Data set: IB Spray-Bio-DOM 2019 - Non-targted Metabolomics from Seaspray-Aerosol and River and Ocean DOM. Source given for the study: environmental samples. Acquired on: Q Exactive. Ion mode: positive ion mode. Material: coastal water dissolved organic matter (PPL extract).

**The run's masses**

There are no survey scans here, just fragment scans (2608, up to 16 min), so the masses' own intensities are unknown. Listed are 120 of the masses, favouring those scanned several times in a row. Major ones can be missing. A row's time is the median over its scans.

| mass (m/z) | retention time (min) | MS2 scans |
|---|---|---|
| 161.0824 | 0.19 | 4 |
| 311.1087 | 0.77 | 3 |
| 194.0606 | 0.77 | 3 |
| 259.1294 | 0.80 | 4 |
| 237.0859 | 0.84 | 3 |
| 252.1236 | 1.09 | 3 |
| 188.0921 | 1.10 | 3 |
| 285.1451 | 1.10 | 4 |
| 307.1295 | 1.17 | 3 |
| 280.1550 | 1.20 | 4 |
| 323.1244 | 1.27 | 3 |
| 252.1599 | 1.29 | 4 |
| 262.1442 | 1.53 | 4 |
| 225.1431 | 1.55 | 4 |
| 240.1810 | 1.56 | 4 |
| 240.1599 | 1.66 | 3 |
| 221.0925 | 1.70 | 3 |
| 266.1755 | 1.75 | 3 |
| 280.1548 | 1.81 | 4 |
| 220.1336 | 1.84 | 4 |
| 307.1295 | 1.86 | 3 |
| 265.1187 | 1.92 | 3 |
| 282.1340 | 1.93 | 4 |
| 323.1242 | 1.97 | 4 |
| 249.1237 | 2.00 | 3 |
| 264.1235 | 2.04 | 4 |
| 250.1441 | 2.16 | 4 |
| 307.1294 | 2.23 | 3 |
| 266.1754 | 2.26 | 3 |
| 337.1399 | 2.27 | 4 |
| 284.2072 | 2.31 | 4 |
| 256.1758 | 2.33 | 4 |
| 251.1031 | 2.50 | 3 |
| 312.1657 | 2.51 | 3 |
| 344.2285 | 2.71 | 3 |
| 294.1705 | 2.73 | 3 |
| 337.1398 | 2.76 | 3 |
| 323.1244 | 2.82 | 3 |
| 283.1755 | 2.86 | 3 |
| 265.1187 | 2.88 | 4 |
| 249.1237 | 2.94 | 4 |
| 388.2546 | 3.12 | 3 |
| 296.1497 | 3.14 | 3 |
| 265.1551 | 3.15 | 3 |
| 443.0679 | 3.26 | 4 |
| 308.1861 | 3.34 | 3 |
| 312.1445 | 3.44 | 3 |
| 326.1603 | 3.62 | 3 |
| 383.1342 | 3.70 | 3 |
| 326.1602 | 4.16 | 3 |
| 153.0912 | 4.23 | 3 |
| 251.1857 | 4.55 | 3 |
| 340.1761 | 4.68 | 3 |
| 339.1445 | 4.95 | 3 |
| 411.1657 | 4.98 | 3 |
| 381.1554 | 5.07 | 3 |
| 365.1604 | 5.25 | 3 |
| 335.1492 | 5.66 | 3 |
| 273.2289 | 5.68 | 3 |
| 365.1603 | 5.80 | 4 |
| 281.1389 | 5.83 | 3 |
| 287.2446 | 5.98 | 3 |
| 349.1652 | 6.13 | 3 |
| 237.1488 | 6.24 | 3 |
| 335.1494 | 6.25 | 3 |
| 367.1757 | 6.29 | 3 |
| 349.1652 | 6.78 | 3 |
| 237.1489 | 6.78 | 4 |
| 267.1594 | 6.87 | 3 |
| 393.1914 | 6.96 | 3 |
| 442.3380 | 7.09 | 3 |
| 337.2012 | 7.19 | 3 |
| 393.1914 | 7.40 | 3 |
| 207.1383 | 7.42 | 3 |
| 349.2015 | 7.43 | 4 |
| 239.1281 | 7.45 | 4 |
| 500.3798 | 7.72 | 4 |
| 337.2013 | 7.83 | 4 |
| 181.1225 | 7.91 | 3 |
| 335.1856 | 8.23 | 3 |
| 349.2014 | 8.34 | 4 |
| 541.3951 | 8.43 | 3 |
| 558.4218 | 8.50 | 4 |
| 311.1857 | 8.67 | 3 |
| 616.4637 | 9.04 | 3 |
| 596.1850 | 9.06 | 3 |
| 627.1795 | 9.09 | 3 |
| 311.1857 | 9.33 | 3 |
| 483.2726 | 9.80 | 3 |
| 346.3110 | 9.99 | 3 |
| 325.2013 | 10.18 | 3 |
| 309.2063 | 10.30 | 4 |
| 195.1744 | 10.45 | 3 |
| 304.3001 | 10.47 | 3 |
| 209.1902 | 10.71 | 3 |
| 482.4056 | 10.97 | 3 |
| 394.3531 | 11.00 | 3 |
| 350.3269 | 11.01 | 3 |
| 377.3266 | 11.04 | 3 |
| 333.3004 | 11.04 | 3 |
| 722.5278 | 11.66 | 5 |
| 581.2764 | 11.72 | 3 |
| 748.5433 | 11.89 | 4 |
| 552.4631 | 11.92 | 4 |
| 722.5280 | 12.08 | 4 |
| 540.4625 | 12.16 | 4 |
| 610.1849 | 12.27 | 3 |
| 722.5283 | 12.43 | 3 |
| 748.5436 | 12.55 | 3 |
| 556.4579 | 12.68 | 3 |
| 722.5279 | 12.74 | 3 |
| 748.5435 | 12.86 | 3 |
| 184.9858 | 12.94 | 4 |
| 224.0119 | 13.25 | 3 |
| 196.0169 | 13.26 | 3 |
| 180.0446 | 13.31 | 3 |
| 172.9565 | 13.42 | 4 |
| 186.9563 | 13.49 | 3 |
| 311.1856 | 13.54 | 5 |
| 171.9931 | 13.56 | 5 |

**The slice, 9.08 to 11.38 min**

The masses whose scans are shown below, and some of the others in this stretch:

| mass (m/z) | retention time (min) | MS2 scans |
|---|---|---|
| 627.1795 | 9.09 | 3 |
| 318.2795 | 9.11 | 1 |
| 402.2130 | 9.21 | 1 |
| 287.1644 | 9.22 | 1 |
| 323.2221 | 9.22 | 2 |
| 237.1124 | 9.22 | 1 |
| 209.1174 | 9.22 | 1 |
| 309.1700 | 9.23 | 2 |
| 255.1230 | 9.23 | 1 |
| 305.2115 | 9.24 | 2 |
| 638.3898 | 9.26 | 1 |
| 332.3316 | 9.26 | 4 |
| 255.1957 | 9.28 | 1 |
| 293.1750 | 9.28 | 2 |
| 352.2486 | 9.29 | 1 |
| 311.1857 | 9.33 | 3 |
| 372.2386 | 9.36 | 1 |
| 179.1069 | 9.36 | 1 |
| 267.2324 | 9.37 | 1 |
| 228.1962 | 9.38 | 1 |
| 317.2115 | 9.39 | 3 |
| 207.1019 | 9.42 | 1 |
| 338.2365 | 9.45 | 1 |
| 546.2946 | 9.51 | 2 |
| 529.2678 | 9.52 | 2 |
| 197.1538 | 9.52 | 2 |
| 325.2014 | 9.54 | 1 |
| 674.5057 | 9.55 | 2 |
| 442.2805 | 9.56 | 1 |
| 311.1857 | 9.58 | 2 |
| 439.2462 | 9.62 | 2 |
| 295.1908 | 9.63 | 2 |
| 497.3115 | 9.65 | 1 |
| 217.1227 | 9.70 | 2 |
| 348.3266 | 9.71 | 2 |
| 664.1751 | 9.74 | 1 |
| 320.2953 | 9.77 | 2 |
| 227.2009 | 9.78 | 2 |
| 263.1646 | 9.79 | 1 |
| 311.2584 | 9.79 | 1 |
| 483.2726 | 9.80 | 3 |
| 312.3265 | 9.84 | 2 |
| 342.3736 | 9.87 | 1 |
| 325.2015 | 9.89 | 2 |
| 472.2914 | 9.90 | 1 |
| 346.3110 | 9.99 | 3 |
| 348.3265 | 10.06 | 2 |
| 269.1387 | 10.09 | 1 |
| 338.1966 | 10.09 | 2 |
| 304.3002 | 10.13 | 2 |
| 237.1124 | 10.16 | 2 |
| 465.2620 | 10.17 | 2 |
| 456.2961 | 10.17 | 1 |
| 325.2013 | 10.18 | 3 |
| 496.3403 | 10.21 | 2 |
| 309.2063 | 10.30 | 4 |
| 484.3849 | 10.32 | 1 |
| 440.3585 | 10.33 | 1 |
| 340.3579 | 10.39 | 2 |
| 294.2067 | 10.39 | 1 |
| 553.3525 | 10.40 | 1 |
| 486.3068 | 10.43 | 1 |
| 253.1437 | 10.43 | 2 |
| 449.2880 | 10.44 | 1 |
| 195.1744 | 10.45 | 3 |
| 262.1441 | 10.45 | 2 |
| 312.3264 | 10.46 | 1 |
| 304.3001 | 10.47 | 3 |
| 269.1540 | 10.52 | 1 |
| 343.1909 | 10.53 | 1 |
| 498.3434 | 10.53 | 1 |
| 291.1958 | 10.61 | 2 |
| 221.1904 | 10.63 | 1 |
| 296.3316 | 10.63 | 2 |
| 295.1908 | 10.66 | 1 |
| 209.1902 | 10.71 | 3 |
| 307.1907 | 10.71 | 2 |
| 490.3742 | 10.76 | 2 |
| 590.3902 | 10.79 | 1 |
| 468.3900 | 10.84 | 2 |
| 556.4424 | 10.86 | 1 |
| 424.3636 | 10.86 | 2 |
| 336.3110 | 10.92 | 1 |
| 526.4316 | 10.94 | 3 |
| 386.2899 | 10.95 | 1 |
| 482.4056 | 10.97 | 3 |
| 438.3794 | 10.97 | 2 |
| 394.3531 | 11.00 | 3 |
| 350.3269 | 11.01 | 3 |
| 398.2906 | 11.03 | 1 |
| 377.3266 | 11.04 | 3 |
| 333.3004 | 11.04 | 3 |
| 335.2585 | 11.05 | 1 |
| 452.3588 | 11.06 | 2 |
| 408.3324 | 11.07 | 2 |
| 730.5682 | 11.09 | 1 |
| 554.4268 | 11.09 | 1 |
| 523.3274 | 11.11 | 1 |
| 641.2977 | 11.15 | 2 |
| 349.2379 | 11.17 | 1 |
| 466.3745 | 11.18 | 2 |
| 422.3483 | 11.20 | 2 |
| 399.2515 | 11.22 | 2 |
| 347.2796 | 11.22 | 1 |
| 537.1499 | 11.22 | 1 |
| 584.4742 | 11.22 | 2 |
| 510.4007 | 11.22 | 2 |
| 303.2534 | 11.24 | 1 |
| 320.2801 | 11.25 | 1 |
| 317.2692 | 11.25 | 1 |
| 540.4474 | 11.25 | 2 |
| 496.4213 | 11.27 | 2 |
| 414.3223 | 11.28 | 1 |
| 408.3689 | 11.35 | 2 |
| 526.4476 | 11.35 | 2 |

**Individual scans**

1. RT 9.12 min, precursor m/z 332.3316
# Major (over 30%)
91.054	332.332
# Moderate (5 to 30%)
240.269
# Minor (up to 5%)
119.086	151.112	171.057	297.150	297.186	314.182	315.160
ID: [M]+ of C23H42N: Benzyl-dimethyl-tetradecylammonium, CCCCCCCCCCCCCC[N+](C)(C)Cc1ccccc1, or an isomer much like it. (p = 0.94). Class: Benzene and substituted derivatives.
Peak formulas, by exact mass: m/z 332.332 C23H42N+ (precursor); m/z 240.269 C16H34N+; m/z 91.054 C7H7+

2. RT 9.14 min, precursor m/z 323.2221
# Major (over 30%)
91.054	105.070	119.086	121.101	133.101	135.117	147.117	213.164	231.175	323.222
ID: Ion formula C19H31O4+; adduct and structure open. (p = 1.00).
Peak formulas, by exact mass: m/z 323.222 C19H31O4+ (precursor); m/z 231.175 C16H23O+; m/z 213.164 C16H21+; m/z 147.117 C11H15+; m/z 135.117 C10H15+; m/z 133.101 C10H13+; m/z 121.101 C9H13+; m/z 119.086 C9H11+; m/z 105.070 C8H9+; m/z 91.054 C7H7+

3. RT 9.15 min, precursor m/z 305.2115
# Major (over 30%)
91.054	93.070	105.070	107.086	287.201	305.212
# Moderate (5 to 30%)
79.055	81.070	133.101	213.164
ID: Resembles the [M+H-H2O]+ spectrum of Dehydroepiandrosterone (CC12CCC3C(CC=C4CC(O)CCC43C)C1CCC2=O, m/z 271.2056); the precursor differs by +H2O2. That gives C19H29O3+. The link is tentative.
Peak formulas, by exact mass: m/z 305.212 C19H29O3+ (precursor); m/z 287.201 C19H27O2+; m/z 213.164 C16H21+; m/z 133.101 C10H13+; m/z 107.086 C8H11+; m/z 105.070 C8H9+; m/z 93.070 C7H9+; m/z 91.054 C7H7+; m/z 81.070 C6H9+; m/z 79.055 C6H7+

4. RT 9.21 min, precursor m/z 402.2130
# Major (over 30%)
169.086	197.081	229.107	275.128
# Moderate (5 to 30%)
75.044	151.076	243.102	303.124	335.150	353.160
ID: C19H32NO8+; most likely C19H28O8 as [M+NH4]+. No structure assigned. (p = 0.99).
Peak formulas, by exact mass: m/z 353.160 C18H25O7+; m/z 335.150 C18H23O6+; m/z 303.124 C17H19O5+; m/z 275.128 C16H19O4+; m/z 229.107 C11H17O5+; m/z 197.081 C10H13O4+; m/z 169.086 C9H13O3+; m/z 151.076 C9H11O2+; m/z 75.044 C3H7O2+

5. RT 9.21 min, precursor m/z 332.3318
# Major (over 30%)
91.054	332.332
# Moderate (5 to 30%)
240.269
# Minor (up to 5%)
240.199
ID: [M]+ of C23H42N: Benzyl-dimethyl-tetradecylammonium, CCCCCCCCCCCCCC[N+](C)(C)Cc1ccccc1, or an isomer much like it. (p = 0.98). Class: Benzene and substituted derivatives.
Peak formulas, by exact mass: m/z 332.332 C23H42N+ (precursor); m/z 240.269 C16H34N+; m/z 91.054 C7H7+

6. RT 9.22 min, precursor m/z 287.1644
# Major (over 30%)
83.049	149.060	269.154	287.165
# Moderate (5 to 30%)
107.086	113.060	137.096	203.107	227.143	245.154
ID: Ion formula C18H23O3+; adduct and structure open. (p = 1.00).
Peak formulas, by exact mass: m/z 287.165 C18H23O3+ (precursor); m/z 269.154 C18H21O2+; m/z 245.154 C16H21O2+; m/z 227.143 C16H19O+; m/z 203.107 C13H15O2+; m/z 149.060 C9H9O2+; m/z 137.096 C9H13O+; m/z 113.060 C6H9O2+; m/z 107.086 C8H11+; m/z 83.049 C5H7O+

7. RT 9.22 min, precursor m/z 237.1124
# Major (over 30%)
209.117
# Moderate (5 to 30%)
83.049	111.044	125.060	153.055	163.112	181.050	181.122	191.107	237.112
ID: Ion formula C13H17O4+; adduct and structure open. (p = 0.99).
Peak formulas, by exact mass: m/z 237.112 C13H17O4+ (precursor); m/z 209.117 C12H17O3+; m/z 191.107 C12H15O2+; m/z 181.122 C11H17O2+; m/z 181.050 C9H9O4+; m/z 163.112 C11H15O+; m/z 153.055 C8H9O3+; m/z 125.060 C7H9O2+; m/z 111.044 C6H7O2+; m/z 83.049 C5H7O+

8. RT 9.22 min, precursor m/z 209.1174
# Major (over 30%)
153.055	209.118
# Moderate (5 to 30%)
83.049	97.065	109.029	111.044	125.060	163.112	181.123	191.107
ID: Ion formula C12H17O3+; adduct and structure open. (p = 1.00).
Peak formulas, by exact mass: m/z 209.118 C12H17O3+ (precursor); m/z 191.107 C12H15O2+; m/z 181.123 C11H17O2+; m/z 163.112 C11H15O+; m/z 153.055 C8H9O3+; m/z 125.060 C7H9O2+; m/z 111.044 C6H7O2+; m/z 109.029 C6H5O2+; m/z 97.065 C6H9O+; m/z 83.049 C5H7O+

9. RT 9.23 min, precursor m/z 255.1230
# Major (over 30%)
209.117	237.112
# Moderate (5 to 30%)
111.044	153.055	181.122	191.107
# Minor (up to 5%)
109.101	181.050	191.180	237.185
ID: Ion formula C13H19O5+; adduct and structure open. (p = 1.00).
Peak formulas, by exact mass: m/z 237.112 C13H17O4+; m/z 209.117 C12H17O3+; m/z 191.107 C12H15O2+; m/z 181.122 C11H17O2+; m/z 181.050 C9H9O4+; m/z 153.055 C8H9O3+; m/z 111.044 C6H7O2+

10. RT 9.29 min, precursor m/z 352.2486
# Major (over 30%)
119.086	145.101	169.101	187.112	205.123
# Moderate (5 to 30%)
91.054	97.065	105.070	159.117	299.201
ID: C20H34NO4+; most likely C20H30O4 as [M+NH4]+. No structure assigned. (p = 0.99).
Peak formulas, by exact mass: m/z 299.201 C20H27O2+; m/z 205.123 C13H17O2+; m/z 187.112 C13H15O+; m/z 169.101 C13H13+; m/z 159.117 C12H15+; m/z 145.101 C11H13+; m/z 119.086 C9H11+; m/z 105.070 C8H9+; m/z 97.065 C6H9O+; m/z 91.054 C7H7+

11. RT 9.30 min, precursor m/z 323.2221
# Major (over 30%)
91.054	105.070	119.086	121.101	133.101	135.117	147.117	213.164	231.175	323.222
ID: Ion formula C19H31O4+; adduct and structure open. (p = 1.00).
Peak formulas, by exact mass: m/z 323.222 C19H31O4+ (precursor); m/z 231.175 C16H23O+; m/z 213.164 C16H21+; m/z 147.117 C11H15+; m/z 135.117 C10H15+; m/z 133.101 C10H13+; m/z 121.101 C9H13+; m/z 119.086 C9H11+; m/z 105.070 C8H9+; m/z 91.054 C7H7+

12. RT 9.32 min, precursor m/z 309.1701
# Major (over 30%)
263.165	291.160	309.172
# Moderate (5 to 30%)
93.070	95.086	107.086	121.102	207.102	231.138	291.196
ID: C17H25O5+; most likely C17H24O5 as [M+H]+. No structure assigned. (p = 0.87).
Peak formulas, by exact mass: m/z 309.172 C17H25O5+ (precursor); m/z 291.160 C17H23O4+; m/z 263.165 C16H23O3+; m/z 231.138 C15H19O2+; m/z 207.102 C12H15O3+; m/z 121.102 C9H13+; m/z 107.086 C8H11+; m/z 95.086 C7H11+; m/z 93.070 C7H9+

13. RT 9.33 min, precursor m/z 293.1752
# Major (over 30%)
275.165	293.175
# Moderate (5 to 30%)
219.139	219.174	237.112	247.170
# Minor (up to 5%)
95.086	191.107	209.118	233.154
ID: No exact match. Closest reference: Terrecyclic Acid, C=C1C(=O)CC2C3CCC(C(=O)O)C12CC3(C)C ([M+H]+ 249.1485), shifted by +44.0262 (+C2H4O). Formula C17H24O4, [M+H]+. The scaffold is a hypothesis.
Peak formulas, by exact mass: m/z 293.175 C17H25O4+ (precursor); m/z 275.165 C17H23O3+; m/z 247.170 C16H23O2+; m/z 237.112 C13H17O4+; m/z 233.154 C15H21O2+; m/z 219.174 C15H23O+; m/z 219.139 C14H19O2+; m/z 209.118 C12H17O3+; m/z 191.107 C12H15O2+; m/z 95.086 C7H11+

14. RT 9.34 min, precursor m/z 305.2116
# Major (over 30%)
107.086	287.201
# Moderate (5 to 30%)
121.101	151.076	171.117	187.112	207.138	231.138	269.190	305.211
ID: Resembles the [M+H]+ spectrum of parthenolide (C=C1C(=O)OC2C1CCC(C)=CCCC1(C)OC21, m/z 249.1485); the precursor differs by +C4H8. Ion C19H29O3+, neutral C19H28O3. The formula is firmer than the structure.
Peak formulas, by exact mass: m/z 305.211 C19H29O3+ (precursor); m/z 287.201 C19H27O2+; m/z 269.190 C19H25O+; m/z 231.138 C15H19O2+; m/z 207.138 C13H19O2+; m/z 171.117 C13H15+; m/z 151.076 C9H11O2+; m/z 121.101 C9H13+; m/z 107.086 C8H11+

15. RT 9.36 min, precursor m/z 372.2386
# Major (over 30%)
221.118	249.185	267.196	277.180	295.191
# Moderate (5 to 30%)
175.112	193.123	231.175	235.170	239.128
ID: C19H34NO6+; most likely C19H30O6 as [M+NH4]+. No structure assigned. (p = 0.97).
Peak formulas, by exact mass: m/z 295.191 C17H27O4+; m/z 277.180 C17H25O3+; m/z 267.196 C16H27O3+; m/z 249.185 C16H25O2+; m/z 239.128 C13H19O4+; m/z 235.170 C15H23O2+; m/z 231.175 C16H23O+; m/z 193.123 C12H17O2+; m/z 175.112 C12H15O+

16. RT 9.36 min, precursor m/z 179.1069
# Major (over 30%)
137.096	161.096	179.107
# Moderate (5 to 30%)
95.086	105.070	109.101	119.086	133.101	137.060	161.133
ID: C11H15O2+; most likely C11H14O2 as [M+H]+. No structure assigned. (p = 0.82).
Peak formulas, by exact mass: m/z 179.107 C11H15O2+ (precursor); m/z 161.096 C11H13O+; m/z 137.096 C9H13O+; m/z 137.060 C8H9O2+; m/z 133.101 C10H13+; m/z 119.086 C9H11+; m/z 109.101 C8H13+; m/z 105.070 C8H9+; m/z 95.086 C7H11+
Possible structures for C11H14O2 [M+H]+ (probability): 3-acetyl-2,4,4-trimethylcyclohexa-2,5-dien-1-one, CC(=O)C1=C(C)C(=O)C=CC1(C)C 0.16; 2,6-dimethyl-6-(2-oxopropyl)cyclohexa-2,4-dien-1-one, CC(=O)CC1(C)C=CC=C(C)C1=O 0.10; 5-acetyl-4,6,6-trimethylcyclohexa-2,4-dien-1-one, CC(=O)C1=C(C)C=CC(=O)C1(C)C 0.07; other 0.67

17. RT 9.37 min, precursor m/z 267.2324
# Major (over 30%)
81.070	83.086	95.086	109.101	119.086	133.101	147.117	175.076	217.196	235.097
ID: Ion formula C17H31O2+; adduct and structure open. (p = 0.96).
Peak formulas, by exact mass: m/z 217.196 C16H25+; m/z 133.101 C10H13+; m/z 119.086 C9H11+; m/z 109.101 C8H13+; m/z 95.086 C7H11+; m/z 83.086 C6H11+; m/z 81.070 C6H9+

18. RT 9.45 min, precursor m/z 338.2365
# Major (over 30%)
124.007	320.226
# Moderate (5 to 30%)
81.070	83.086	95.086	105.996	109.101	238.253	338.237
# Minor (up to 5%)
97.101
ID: C16H36NO4S+; most likely C16H35NO4S as [M+H]+. No structure assigned. (p = 0.98). Class: Organic sulfonic acids and derivatives.
Peak formulas, by exact mass: m/z 338.237 C16H36NO4S+ (precursor); m/z 320.226 C16H34NO3S+; m/z 238.253 C16H32N+; m/z 124.007 C2H6NO3S+; m/z 109.101 C8H13+; m/z 105.996 C2H4NO2S+; m/z 97.101 C7H13+; m/z 95.086 C7H11+; m/z 83.086 C6H11+; m/z 81.070 C6H9+
Possible structures for C16H35NO4S [M+H]+ (probability): CCCCCCCCCCCCCC(O)C(N)CS(=O)(=O)O (in silico) 0.14; CCCCCCCCCCCCC(O)CC(N)CS(=O)(=O)O (in silico) 0.04; other 0.82

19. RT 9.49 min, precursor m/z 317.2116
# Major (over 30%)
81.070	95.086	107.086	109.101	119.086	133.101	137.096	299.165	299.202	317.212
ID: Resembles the [M+H-H2O]+ spectrum of FA 18:4;O (m/z 275.2006); the precursor differs by +C2H2O. That gives C20H29O3+. Treat the relationship as a lead only.
Peak formulas, by exact mass: m/z 317.212 C20H29O3+ (precursor); m/z 299.202 C20H27O2+; m/z 137.096 C9H13O+; m/z 133.101 C10H13+; m/z 119.086 C9H11+; m/z 109.101 C8H13+; m/z 107.086 C8H11+; m/z 95.086 C7H11+; m/z 81.070 C6H9+

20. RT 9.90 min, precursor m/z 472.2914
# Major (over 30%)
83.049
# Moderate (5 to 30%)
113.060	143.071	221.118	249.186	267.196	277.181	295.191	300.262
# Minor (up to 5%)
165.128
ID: Tentative composition C24H42NO8+. (p = 0.59).
Peak formulas, by exact mass: m/z 295.191 C17H27O4+; m/z 277.181 C17H25O3+; m/z 267.196 C16H27O3+; m/z 249.186 C16H25O2+; m/z 221.118 C13H17O3+; m/z 165.128 C11H17O+; m/z 143.071 C7H11O3+; m/z 113.060 C6H9O2+; m/z 83.049 C5H7O+

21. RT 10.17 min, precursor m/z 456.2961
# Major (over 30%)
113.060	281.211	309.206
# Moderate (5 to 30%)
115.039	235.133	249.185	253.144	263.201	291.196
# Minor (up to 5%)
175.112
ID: Ion formula C24H42NO7+; adduct and structure open. (p = 0.99).
Peak formulas, by exact mass: m/z 309.206 C18H29O4+; m/z 291.196 C18H27O3+; m/z 281.211 C17H29O3+; m/z 263.201 C17H27O2+; m/z 253.144 C14H21O4+; m/z 249.185 C16H25O2+; m/z 235.133 C14H19O3+; m/z 175.112 C12H15O+; m/z 115.039 C5H7O3+; m/z 113.060 C6H9O2+

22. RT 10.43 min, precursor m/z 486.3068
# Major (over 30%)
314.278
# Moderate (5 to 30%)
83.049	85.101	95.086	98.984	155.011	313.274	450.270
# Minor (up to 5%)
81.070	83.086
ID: Ion formula C25H44NO8+; adduct and structure open. This scan alone may not settle the call.

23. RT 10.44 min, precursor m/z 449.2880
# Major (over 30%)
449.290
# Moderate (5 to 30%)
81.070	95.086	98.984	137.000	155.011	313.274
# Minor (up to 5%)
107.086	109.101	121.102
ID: Tentative composition C24H42NaO6+. Another ion of the same compound would help confirm this. (p = 0.70).
Peak formulas, by exact mass: m/z 449.290 C24H42NaO6+ (precursor); m/z 313.274 C19H37O3+; m/z 121.102 C9H13+; m/z 109.101 C8H13+; m/z 107.086 C8H11+; m/z 95.086 C7H11+; m/z 81.070 C6H9+

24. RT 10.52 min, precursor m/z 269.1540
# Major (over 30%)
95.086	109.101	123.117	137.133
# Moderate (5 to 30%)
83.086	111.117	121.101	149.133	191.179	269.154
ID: Ion formula C18H21O2+; adduct and structure open. (p = 0.97).
Peak formulas, by exact mass: m/z 269.154 C18H21O2+ (precursor); m/z 149.133 C11H17+; m/z 137.133 C10H17+; m/z 123.117 C9H15+; m/z 121.101 C9H13+; m/z 111.117 C8H15+; m/z 109.101 C8H13+; m/z 95.086 C7H11+; m/z 83.086 C6H11+

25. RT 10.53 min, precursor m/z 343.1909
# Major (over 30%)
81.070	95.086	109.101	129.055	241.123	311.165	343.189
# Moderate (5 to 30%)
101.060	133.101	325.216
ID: Ion formula C21H27O4+; adduct and structure open. (p = 0.98).
Peak formulas, by exact mass: m/z 343.189 C21H27O4+ (precursor); m/z 311.165 C20H23O3+; m/z 241.123 C16H17O2+; m/z 133.101 C10H13+; m/z 129.055 C6H9O3+; m/z 109.101 C8H13+; m/z 101.060 C5H9O2+; m/z 95.086 C7H11+; m/z 81.070 C6H9+

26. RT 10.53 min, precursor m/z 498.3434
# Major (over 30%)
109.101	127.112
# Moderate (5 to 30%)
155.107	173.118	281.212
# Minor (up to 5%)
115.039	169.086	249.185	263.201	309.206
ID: Ion formula C27H48NO7+; adduct and structure open. (p = 0.97).
Peak formulas, by exact mass: m/z 309.206 C18H29O4+; m/z 281.212 C17H29O3+; m/z 249.185 C16H25O2+; m/z 173.118 C9H17O3+; m/z 155.107 C9H15O2+; m/z 127.112 C8H15O+; m/z 109.101 C8H13+

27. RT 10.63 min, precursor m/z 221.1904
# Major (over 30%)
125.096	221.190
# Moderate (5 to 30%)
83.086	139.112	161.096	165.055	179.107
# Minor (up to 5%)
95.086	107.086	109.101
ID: Ion formula C15H25O+; adduct and structure open. (p = 1.00).
Peak formulas, by exact mass: m/z 221.190 C15H25O+ (precursor); m/z 139.112 C9H15O+; m/z 125.096 C8H13O+; m/z 83.086 C6H11+

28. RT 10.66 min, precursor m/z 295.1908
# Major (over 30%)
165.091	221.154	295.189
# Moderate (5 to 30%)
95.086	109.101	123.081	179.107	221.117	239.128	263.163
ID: C17H27O4+; most likely C17H26O4 as [M+H]+. No structure assigned. (p = 0.85).
Peak formulas, by exact mass: m/z 295.189 C17H27O4+ (precursor); m/z 239.128 C13H19O4+; m/z 221.154 C14H21O2+; m/z 221.117 C13H17O3+; m/z 179.107 C11H15O2+; m/z 165.091 C10H13O2+; m/z 123.081 C8H11O+; m/z 109.101 C8H13+; m/z 95.086 C7H11+

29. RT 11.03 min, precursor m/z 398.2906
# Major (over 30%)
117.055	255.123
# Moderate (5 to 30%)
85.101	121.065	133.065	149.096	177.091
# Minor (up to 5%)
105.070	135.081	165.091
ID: Ion formula C22H40NO5+; adduct and structure open. (p = 1.00). Class: Phenol ethers.
Peak formulas, by exact mass: m/z 255.123 C13H19O5+; m/z 177.091 C11H13O2+; m/z 149.096 C10H13O+; m/z 133.065 C9H9O+; m/z 121.065 C8H9O+; m/z 117.055 C5H9O3+; m/z 85.101 C6H13+

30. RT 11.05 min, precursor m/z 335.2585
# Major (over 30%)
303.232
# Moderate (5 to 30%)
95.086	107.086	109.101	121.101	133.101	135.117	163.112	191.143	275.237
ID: C21H35O3+; most likely C21H34O3 as [M+H]+. No structure assigned. (p = 0.90).
Peak formulas, by exact mass: m/z 303.232 C20H31O2+; m/z 275.237 C19H31O+; m/z 191.143 C13H19O+; m/z 163.112 C11H15O+; m/z 135.117 C10H15+; m/z 133.101 C10H13+; m/z 121.101 C9H13+; m/z 109.101 C8H13+; m/z 107.086 C8H11+; m/z 95.086 C7H11+

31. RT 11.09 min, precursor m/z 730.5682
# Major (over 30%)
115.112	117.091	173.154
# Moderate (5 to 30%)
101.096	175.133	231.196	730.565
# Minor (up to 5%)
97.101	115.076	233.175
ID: C37H80NO12+; most likely C37H76O12 as [M+NH4]+. No structure assigned. (p = 0.91). Class: Organooxygen compounds.
Peak formulas, by exact mass: m/z 730.565 C37H80NO12+ (precursor); m/z 231.196 C13H27O3+; m/z 175.133 C9H19O3+; m/z 173.154 C10H21O2+; m/z 117.091 C6H13O2+; m/z 115.112 C7H15O+; m/z 101.096 C6H13O+; m/z 97.101 C7H13+
Possible structures for C37H76O12 [M+NH4]+ (probability): CCCCOCC(C)OCC(C)OCC(C)OCC(C)OCC(C)OCC(C)OCC(C)OCC(C)OCC(C)OCC(C)OCC(C)O 0.38; CCCCOC(C)COC(C)COC(C)COC(C)COC(C)COC(C)COC(C)COC(C)COC(C)COC(C)COC(C)CO 0.13; CCCCOCCCOCCCOCCCOCCCOCCCOCCCOCCCOCCCOCCCOCCCOCCCO 0.03; other 0.46

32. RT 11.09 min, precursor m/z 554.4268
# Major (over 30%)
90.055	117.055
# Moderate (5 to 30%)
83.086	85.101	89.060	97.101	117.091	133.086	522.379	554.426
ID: Ion formula C28H60NO9+; adduct and structure open. (p = 1.00). Class: Carboxylic acids and derivatives.
Peak formulas, by exact mass: m/z 554.426 C28H60NO9+ (precursor); m/z 133.086 C6H13O3+; m/z 117.091 C6H13O2+; m/z 117.055 C5H9O3+; m/z 97.101 C7H13+; m/z 89.060 C4H9O2+; m/z 85.101 C6H13+; m/z 83.086 C6H11+

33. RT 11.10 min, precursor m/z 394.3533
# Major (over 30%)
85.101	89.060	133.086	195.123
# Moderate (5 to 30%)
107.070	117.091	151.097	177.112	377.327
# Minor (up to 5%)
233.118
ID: C21H48NO5+; most likely C21H44O5 as [M+NH4]+. No structure assigned. (p = 0.95). Class: Organooxygen compounds.
Peak formulas, by exact mass: m/z 377.327 C21H45O5+; m/z 195.123 C8H19O5+; m/z 151.097 C6H15O4+; m/z 117.091 C6H13O2+; m/z 107.070 C4H11O3+; m/z 85.101 C6H13+
Possible structures for C21H44O5 [M+NH4]+ (probability): 2-[2-[2-(2-tridecoxyethoxy)ethoxy]ethoxy]ethanol, CCCCCCCCCCCCCOCCOCCOCCOCCO 0.13; 2-[2-[2-(2-tridecan-7-yloxyethoxy)ethoxy]ethoxy]ethanol, CCCCCCC(CCCCCC)OCCOCCOCCOCCO 0.06; CCCCCCCCCCCC(C)OCCOCCOCCOCCO (in silico) 0.04; other 0.77

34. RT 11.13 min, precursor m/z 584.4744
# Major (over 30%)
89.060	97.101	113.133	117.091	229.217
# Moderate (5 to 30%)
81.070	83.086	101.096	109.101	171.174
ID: C30H66NO9+; most likely C30H62O9 as [M+NH4]+. No structure assigned. (p = 0.92). Class: Organooxygen compounds.
Peak formulas, by exact mass: m/z 229.217 C14H29O2+; m/z 171.174 C11H23O+; m/z 117.091 C6H13O2+; m/z 113.133 C8H17+; m/z 109.101 C8H13+; m/z 101.096 C6H13O+; m/z 97.101 C7H13+; m/z 89.060 C4H9O2+; m/z 83.086 C6H11+; m/z 81.070 C6H9+
Possible structures for C30H62O9 [M+NH4]+ (probability): CCCCCCCCOCC(C)OCC(C)OCC(C)OCC(C)OCC(C)OCC(C)OCCOCCO (in silico) 0.14; other 0.86

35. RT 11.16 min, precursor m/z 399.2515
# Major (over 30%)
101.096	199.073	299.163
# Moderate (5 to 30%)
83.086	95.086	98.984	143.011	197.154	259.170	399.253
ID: C18H39O7P, [M+H]+: Tri(butoxyethyl)phosphate or an isomer (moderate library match). C(C)CCOCCOP(=O)(OCCOCCCC)OCCOCCCC.
Peak formulas, by exact mass: m/z 399.253 C18H40O7P+ (precursor); m/z 299.163 C12H28O6P+; m/z 199.073 C6H16O5P+; m/z 143.011 C2H8O5P+; m/z 101.096 C6H13O+; m/z 98.984 H4O4P+; m/z 83.086 C6H11+

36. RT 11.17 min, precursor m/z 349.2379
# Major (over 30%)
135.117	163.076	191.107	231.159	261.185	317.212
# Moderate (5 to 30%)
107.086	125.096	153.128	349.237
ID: C21H33O4+; most likely C21H32O4 as [M+H]+. No structure assigned. (p = 0.90).
Peak formulas, by exact mass: m/z 349.237 C21H33O4+ (precursor); m/z 317.212 C20H29O3+; m/z 261.185 C17H25O2+; m/z 231.159 C12H23O4+; m/z 191.107 C12H15O2+; m/z 163.076 C10H11O2+; m/z 153.128 C10H17O+; m/z 135.117 C10H15+; m/z 125.096 C8H13O+; m/z 107.086 C8H11+

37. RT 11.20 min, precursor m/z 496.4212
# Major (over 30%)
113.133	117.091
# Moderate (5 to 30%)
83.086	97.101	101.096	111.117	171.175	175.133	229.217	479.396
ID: C26H58NO7+; most likely C26H54O7 as [M+NH4]+. No structure assigned. (p = 0.97). Class: Organooxygen compounds.
Peak formulas, by exact mass: m/z 479.396 C26H55O7+; m/z 229.217 C14H29O2+; m/z 175.133 C9H19O3+; m/z 171.175 C11H23O+; m/z 117.091 C6H13O2+; m/z 113.133 C8H17+; m/z 111.117 C8H15+; m/z 101.096 C6H13O+; m/z 97.101 C7H13+; m/z 83.086 C6H11+
Possible structures for C26H54O7 [M+NH4]+ (probability): CCCCCCCCOCC(C)OCC(C)OCC(C)OCC(C)OCC(C)OCC(C)O (in silico) 0.14; CCCCCCCCOC(C)COC(C)COC(C)COC(C)COC(C)COC(C)CO 0.07; other 0.79

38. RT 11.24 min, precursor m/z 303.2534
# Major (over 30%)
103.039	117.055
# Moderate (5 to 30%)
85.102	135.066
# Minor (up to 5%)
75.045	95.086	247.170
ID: C17H35O4+; most likely C17H34O4 as [M+H]+. No structure assigned. (p = 0.98).
Peak formulas, by exact mass: m/z 135.066 C5H11O4+; m/z 117.055 C5H9O3+; m/z 103.039 C4H7O3+; m/z 85.102 C6H13+; m/z 75.045 C3H7O2+

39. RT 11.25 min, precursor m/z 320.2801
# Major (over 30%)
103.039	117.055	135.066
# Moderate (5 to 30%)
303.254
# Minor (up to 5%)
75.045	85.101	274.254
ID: Appears at about the same time as scan 38, and together they fit one molecule, C17H34O4, as [M+H]+ there and [M+NH4]+ here. That would make the ion C17H38NO4+.
Peak formulas, by exact mass: m/z 303.254 C17H35O4+; m/z 135.066 C5H11O4+; m/z 117.055 C5H9O3+; m/z 103.039 C4H7O3+; m/z 85.101 C6H13+

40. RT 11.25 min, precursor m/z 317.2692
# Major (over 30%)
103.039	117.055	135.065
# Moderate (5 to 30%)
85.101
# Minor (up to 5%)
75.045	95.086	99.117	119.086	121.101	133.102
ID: C18H37O4+; most likely C18H36O4 as [M+H]+. No structure assigned. (p = 0.98).
Peak formulas, by exact mass: m/z 135.065 C5H11O4+; m/z 117.055 C5H9O3+; m/z 103.039 C4H7O3+; m/z 85.101 C6H13+; m/z 75.045 C3H7O2+

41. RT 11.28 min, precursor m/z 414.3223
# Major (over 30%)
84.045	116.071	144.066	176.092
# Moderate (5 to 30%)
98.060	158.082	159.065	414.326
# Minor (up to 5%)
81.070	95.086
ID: C23H44NO5+; most likely C23H43NO5 as [M+H]+. No structure assigned. (p = 0.99). Class: Carboxylic acids and derivatives.
Peak formulas, by exact mass: m/z 414.326 C23H44NO5+ (precursor); m/z 176.092 C7H14NO4+; m/z 159.065 C7H11O4+; m/z 158.082 C7H12NO3+; m/z 144.066 C6H10NO3+; m/z 116.071 C5H10NO2+; m/z 98.060 C5H8NO+; m/z 84.045 C4H6NO+

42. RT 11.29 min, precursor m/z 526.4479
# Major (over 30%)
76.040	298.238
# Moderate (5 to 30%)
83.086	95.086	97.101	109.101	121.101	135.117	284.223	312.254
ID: C31H60NO5+; most likely C31H59NO5 as [M+H]+. No structure assigned. (p = 1.00). Class: Carboxylic acids and derivatives.
Peak formulas, by exact mass: m/z 312.254 C18H34NO3+; m/z 298.238 C17H32NO3+; m/z 284.223 C16H30NO3+; m/z 135.117 C10H15+; m/z 121.101 C9H13+; m/z 109.101 C8H13+; m/z 97.101 C7H13+; m/z 95.086 C7H11+; m/z 83.086 C6H11+; m/z 76.040 C2H6NO2+

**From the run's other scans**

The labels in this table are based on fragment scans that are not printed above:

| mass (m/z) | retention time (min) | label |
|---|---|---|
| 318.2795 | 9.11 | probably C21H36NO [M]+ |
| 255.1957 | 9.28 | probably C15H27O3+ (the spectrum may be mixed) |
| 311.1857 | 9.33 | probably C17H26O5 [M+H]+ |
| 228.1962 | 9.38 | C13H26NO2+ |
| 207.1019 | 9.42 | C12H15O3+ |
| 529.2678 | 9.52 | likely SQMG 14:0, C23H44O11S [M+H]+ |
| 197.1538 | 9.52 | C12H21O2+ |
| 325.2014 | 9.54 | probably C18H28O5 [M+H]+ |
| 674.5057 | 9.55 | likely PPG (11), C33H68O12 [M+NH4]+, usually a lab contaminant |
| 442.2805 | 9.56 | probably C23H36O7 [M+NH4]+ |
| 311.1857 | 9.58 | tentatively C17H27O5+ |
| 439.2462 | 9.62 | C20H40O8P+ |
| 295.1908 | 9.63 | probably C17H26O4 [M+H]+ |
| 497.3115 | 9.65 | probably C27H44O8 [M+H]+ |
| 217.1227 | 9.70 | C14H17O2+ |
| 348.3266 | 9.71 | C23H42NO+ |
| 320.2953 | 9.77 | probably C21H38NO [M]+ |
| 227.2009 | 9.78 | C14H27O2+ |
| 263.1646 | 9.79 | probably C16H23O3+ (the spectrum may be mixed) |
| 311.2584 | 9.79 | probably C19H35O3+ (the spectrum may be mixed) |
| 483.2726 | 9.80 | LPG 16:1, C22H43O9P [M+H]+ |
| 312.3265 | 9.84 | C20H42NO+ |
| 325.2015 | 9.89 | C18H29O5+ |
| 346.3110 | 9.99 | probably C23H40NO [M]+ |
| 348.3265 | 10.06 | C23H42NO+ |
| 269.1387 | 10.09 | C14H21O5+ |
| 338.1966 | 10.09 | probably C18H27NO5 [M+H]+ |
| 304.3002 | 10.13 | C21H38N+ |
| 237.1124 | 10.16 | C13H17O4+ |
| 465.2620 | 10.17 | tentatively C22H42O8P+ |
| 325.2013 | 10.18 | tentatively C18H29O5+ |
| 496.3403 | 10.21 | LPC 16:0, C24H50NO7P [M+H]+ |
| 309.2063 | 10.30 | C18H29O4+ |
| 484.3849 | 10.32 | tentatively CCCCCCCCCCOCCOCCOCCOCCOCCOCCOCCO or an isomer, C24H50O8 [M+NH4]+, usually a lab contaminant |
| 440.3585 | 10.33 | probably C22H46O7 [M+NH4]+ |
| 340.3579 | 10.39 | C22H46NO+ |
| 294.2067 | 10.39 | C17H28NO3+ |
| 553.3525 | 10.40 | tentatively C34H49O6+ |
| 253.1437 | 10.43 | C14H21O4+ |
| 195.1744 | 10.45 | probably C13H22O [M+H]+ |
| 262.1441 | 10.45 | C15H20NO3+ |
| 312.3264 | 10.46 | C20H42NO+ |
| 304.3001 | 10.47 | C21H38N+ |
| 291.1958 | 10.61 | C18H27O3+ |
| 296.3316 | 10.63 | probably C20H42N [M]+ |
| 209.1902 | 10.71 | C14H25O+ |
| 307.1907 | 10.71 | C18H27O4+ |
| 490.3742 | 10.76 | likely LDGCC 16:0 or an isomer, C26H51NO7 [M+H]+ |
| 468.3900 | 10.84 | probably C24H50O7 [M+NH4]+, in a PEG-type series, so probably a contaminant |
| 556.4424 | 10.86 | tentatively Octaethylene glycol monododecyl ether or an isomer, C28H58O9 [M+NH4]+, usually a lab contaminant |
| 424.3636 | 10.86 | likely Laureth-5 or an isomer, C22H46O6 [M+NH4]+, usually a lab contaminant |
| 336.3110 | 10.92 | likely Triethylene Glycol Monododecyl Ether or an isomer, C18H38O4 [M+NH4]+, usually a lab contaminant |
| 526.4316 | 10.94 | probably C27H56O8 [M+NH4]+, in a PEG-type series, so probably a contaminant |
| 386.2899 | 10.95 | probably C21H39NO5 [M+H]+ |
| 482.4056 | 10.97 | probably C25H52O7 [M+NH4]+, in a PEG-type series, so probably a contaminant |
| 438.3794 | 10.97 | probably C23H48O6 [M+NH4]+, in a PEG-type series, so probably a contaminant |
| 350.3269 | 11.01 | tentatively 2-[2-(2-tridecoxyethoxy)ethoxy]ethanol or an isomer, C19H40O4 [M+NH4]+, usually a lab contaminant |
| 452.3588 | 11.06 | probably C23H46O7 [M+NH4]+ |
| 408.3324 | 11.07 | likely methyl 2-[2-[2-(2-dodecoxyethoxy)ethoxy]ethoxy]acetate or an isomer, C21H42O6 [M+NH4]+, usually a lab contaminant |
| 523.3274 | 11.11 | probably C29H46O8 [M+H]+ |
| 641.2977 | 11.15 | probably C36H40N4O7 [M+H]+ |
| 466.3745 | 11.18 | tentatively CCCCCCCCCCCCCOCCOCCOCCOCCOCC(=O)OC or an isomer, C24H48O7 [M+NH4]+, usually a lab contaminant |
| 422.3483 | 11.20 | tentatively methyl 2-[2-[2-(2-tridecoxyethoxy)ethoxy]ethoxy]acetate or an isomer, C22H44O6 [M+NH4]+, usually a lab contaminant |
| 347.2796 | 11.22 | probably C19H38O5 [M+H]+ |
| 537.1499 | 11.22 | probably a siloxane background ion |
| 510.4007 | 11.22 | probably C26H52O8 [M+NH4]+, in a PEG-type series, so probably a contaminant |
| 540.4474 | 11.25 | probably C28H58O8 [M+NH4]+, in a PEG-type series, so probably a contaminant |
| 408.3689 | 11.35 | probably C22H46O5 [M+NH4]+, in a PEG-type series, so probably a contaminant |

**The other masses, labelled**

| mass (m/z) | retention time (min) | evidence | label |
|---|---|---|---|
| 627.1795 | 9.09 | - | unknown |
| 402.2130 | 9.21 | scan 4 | probably C19H28O8 [M+NH4]+ |
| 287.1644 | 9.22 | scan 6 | C18H23O3+ |
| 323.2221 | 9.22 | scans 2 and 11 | C19H31O4+ |
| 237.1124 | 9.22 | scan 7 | C13H17O4+ |
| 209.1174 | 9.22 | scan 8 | C12H17O3+ |
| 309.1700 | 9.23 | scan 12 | probably C17H24O5 [M+H]+ |
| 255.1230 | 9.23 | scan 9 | C13H19O5+ |
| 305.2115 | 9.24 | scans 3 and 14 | probably C19H28O3 [M+H]+ |
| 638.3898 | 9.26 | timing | probably [2M+NH4]+ of the molecule that gives 311.1857 (C17H26O5) |
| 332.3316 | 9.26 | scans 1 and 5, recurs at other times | Benzyl-dimethyl-tetradecylammonium or an isomer, C23H42N [M]+, usually a lab contaminant (perhaps background, or a peak's tail) |
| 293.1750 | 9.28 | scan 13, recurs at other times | probably C17H24O4 [M+H]+ (perhaps background, or a peak's tail) |
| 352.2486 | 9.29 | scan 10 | probably C20H30O4 [M+NH4]+ |
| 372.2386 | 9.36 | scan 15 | probably C19H30O6 [M+NH4]+ |
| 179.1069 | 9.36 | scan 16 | probably C11H14O2 [M+H]+ |
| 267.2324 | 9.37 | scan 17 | C17H31O2+ |
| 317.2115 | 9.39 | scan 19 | C20H29O3+ |
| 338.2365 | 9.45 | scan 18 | probably C16H35NO4S [M+H]+ |
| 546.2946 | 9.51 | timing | probably [M+NH4]+ of the molecule that gives 529.2678 (likely SQMG 14:0) |
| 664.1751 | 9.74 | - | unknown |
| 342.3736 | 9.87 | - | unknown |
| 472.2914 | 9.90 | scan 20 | tentatively C24H42NO8+ |
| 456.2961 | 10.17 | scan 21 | C24H42NO7+ |
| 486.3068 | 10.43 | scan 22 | probably C25H44NO8+ |
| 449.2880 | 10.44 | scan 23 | tentatively C24H42NaO6+ |
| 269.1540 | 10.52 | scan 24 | C18H21O2+ |
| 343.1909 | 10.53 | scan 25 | C21H27O4+ |
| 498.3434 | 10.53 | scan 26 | C27H48NO7+ |
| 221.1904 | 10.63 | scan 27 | C15H25O+ |
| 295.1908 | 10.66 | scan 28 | probably C17H26O4 [M+H]+ |
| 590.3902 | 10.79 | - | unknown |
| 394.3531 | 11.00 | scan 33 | probably C21H44O5 [M+NH4]+, in a PEG-type series, so probably a contaminant |
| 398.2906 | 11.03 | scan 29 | C22H40NO5+ |
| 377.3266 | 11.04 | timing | probably [M+H]+ of the molecule that gives 394.3531 (C21H44O5), in a PEG-type series, so probably a contaminant |
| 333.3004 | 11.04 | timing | probably [M+H]+ of the molecule that gives 350.3269 (tentatively 2-[2-(2-tridecoxyethoxy)ethoxy]ethanol or an isomer), usually a lab contaminant |
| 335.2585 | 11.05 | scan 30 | probably C21H34O3 [M+H]+ |
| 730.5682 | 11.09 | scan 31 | probably C37H76O12 [M+NH4]+ |
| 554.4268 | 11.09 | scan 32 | C28H60NO9+, in a PEG-type series, so probably a contaminant |
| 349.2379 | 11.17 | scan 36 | probably C21H32O4 [M+H]+ |
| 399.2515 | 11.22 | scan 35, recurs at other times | tentatively Tri(butoxyethyl)phosphate or an isomer, C18H39O7P [M+H]+, usually a lab contaminant (perhaps background, or a peak's tail) |
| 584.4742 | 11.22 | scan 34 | probably C30H62O9 [M+NH4]+, in a PEG-type series, so probably a contaminant |
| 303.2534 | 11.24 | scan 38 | probably C17H34O4 [M+H]+ |
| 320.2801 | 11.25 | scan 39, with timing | probably [M+NH4]+ of the molecule that gives 303.2534 (C17H34O4) |
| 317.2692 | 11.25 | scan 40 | probably C18H36O4 [M+H]+ |
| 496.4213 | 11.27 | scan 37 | probably C26H54O7 [M+NH4]+, in a PEG-type series, so probably a contaminant |
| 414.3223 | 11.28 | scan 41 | probably C23H43NO5 [M+H]+ |
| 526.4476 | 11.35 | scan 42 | probably C31H59NO5 [M+H]+ |

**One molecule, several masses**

- At 9.33 min, 2 masses probably come from one molecule, C17H26O5: 311.1857 [M+H]+ and 638.3898 [2M+NH4]+.
- At 9.52 min, 2 masses probably come from one molecule, likely SQMG 14:0 (C23H44O11S): 529.2678 [M+H]+ and 546.2946 [M+NH4]+.
- At 11.00 min, 2 masses probably come from one molecule, C21H44O5, in a PEG-type series, so probably a contaminant: 394.3531 [M+NH4]+ and 377.3266 [M+H]+.
- At 11.01 min, 2 masses probably come from one molecule, tentatively 2-[2-(2-tridecoxyethoxy)ethoxy]ethanol or an isomer (C19H40O4), usually a lab contaminant: 350.3269 [M+NH4]+ and 333.3004 [M+H]+.
- At 11.24 min, 2 masses probably come from one molecule, C17H34O4: 303.2534 [M+H]+ and 320.2801 [M+NH4]+.